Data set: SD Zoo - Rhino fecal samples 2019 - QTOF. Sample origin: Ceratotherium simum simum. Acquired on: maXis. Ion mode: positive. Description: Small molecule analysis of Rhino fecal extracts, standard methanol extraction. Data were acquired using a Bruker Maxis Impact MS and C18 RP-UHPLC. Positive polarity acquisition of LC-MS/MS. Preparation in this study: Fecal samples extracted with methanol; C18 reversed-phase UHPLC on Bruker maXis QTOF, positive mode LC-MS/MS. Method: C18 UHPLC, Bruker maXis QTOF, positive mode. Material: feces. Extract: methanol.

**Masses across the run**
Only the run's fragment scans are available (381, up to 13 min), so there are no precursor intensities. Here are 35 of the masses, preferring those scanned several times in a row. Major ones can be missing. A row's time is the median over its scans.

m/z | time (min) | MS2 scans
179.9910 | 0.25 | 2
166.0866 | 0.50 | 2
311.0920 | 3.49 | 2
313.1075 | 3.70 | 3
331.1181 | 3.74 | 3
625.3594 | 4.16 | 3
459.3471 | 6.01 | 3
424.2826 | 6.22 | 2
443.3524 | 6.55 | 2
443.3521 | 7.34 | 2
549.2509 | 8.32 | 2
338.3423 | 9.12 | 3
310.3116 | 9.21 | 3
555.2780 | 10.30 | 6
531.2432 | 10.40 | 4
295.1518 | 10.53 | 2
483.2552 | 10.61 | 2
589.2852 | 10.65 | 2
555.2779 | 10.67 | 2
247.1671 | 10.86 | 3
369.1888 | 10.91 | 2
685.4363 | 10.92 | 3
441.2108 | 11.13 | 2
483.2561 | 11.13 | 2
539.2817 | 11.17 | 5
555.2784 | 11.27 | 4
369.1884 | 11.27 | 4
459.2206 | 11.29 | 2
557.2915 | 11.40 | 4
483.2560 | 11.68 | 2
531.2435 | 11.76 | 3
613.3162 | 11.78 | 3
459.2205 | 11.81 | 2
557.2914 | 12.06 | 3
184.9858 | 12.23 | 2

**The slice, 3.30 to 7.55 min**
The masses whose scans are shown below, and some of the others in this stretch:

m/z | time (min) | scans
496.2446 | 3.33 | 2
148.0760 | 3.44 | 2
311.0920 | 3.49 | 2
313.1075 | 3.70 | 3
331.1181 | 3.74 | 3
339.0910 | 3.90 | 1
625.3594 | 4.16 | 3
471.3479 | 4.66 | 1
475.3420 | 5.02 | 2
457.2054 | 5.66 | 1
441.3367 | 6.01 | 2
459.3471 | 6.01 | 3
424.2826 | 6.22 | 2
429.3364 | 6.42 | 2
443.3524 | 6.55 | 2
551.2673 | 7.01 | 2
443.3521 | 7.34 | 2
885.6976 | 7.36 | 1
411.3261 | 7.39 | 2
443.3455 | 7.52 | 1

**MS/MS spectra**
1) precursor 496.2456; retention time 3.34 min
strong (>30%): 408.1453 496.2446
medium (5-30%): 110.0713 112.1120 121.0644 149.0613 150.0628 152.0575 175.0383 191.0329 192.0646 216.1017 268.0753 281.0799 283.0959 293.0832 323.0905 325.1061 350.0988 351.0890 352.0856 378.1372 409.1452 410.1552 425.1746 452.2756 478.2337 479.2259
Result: Likely formula C27H33N3O6 ([M+H]+, ion C27H34N3O6+). A better scan would help confirm this.
Possible structures for C27H33N3O6 [M+H]+ (probability): 6% COc1ccc2cc1Oc1cc(cc(OC)c1O)C=CC(=O)NCCCCNCCCNC(=O)C=C2 | 4% COc1cc2ccc1Oc1cc(cc(OC)c1O)C=CC(=O)NCCCCNCCCNC(=O)C=C2 (in silico) | 3% COc1c2ccc(c1OC)Oc1cc(ccc1O)C=CC(=O)NCCCNCCCCNC(=O)C=C2 | 87% none of these
Assigned peaks: 496.2446: C27H34N3O6+ precursor | 478.2337: C27H32N3O5+ | 408.1453: C23H22NO6+ | 351.0890: C20H15O6+ | 293.0832: C18H13O4+ | 268.0753: C19H10NO+ | 216.1017: C13H14NO2+ | 192.0646: C10H10NO3+ | 149.0613: C9H9O2+ | 112.1120: C7H14N+ | 110.0713: C5H8N3+

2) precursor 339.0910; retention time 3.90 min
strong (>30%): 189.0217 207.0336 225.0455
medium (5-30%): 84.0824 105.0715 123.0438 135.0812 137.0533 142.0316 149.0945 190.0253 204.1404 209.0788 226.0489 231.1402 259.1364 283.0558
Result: Likely siloxane background ion.

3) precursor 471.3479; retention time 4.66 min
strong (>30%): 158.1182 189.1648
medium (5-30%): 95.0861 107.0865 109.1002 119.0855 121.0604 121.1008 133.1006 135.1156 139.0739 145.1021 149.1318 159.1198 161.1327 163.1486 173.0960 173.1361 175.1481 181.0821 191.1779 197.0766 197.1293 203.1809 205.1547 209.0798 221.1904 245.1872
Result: Likely formula C30H46O4 ([M+H]+, ion C30H47O4+).
Assigned peaks: 221.1904: C15H25O+ | 203.1809: C15H23+ | 189.1648: C14H21+ | 175.1481: C13H19+ | 173.0960: C12H13O+ | 163.1486: C12H19+ | 161.1327: C12H17+ | 149.1318: C11H17+ | 145.1021: C11H13+ | 133.1006: C10H13+ | 121.1008: C9H13+ | 119.0855: C9H11+ | 109.1002: C8H13+ | 107.0865: C8H11+ | 95.0861: C7H11+

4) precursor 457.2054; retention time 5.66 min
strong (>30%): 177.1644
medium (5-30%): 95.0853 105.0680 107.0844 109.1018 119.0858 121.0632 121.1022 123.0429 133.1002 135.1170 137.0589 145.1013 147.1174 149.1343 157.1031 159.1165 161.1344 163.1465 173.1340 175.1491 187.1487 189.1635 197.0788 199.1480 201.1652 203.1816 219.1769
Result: Neutral losses: C12H20O10 to 133.1002. Low-mass fragments fit 173.1340 C13H17+, 147.1174 C11H15+, 145.1013 C11H13+, 135.1170 C10H15+, 121.1022 C9H13+, 119.0858 C9H11+, 109.1018 C8H13+.

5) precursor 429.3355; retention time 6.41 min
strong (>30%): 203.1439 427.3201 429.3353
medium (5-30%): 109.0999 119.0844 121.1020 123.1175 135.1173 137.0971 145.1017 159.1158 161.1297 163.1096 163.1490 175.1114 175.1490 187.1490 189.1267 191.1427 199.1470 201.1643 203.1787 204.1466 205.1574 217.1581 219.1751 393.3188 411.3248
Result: Composition C28H45O3+; not identified further.
Assigned peaks: 429.3353: C28H45O3+ precursor | 411.3248: C28H43O2+ | 393.3188: C28H41O+ | 219.1751: C15H23O+ | 217.1581: C15H21O+ | 203.1787: C15H23+ | 203.1439: C14H19O+ | 201.1643: C15H21+ | 191.1427: C13H19O+ | 189.1267: C13H17O+ | 187.1490: C14H19+ | 175.1490: C13H19+ | 175.1114: C12H15O+ | 163.1490: C12H19+ | 145.1017: C11H13+ | 137.0971: C9H13O+ | 135.1173: C10H15+ | 123.1175: C9H15+ | 121.1020: C9H13+

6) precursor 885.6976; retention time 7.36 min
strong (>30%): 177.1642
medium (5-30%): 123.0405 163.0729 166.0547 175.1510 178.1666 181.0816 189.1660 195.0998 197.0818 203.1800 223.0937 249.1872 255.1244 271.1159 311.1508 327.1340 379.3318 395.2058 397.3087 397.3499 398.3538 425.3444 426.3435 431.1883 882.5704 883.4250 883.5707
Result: Tentative composition C58H93O6+.
Assigned peaks: 431.1883: C27H27O5+ | 425.3444: C29H45O2+ | 397.3499: C28H45O+ | 397.3087: C27H41O2+ | 311.1508: C16H23O6+ | 249.1872: C16H25O2+ | 203.1800: C15H23+ | 177.1642: C13H21+

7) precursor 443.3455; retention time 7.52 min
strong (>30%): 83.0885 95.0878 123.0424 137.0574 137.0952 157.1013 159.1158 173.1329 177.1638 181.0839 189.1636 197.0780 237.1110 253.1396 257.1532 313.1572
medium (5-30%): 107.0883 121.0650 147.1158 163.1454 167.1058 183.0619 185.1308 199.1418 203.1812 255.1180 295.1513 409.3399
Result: Low-mass fragments fit 173.1329 C13H17+, 157.1013 C12H13+.

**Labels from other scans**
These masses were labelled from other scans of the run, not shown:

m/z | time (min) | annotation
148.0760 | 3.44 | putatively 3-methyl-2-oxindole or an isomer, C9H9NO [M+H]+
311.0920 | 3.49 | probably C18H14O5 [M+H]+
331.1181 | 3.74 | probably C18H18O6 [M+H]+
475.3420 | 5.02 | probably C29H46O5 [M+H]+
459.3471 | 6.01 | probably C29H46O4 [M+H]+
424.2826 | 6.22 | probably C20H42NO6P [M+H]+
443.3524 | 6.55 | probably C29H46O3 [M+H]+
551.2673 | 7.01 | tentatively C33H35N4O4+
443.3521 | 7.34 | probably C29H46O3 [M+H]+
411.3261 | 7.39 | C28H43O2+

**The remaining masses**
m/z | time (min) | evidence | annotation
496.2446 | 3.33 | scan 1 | probably C27H33N3O6 [M+H]+
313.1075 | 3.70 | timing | probably [M+H-H2O]+ of the molecule that gives 331.1181 (C18H18O6)
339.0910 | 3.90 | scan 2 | probably a siloxane background ion
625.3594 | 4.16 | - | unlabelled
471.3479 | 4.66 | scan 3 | probably C30H46O4 [M+H]+
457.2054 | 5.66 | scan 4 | unlabelled
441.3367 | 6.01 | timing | probably [M+H-H2O]+ of the molecule that gives 459.3471 (C29H46O4)
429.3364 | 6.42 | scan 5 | C28H45O3+
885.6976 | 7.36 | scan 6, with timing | probably [2M+H]+ of the molecule that gives 443.3521 (C29H46O3)
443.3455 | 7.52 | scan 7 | unlabelled

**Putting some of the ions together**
- At 3.74 min, 2 masses probably come from one molecule, C18H18O6: 331.1181 [M+H]+ and 313.1075 [M+H-H2O]+.
- At 6.01 min, 2 masses probably come from one molecule, C29H46O4: 459.3471 [M+H]+ and 441.3367 [M+H-H2O]+.
- At 7.34 min, 2 masses probably come from one molecule, C29H46O3: 443.3521 [M+H]+ and 885.6976 [2M+H]+.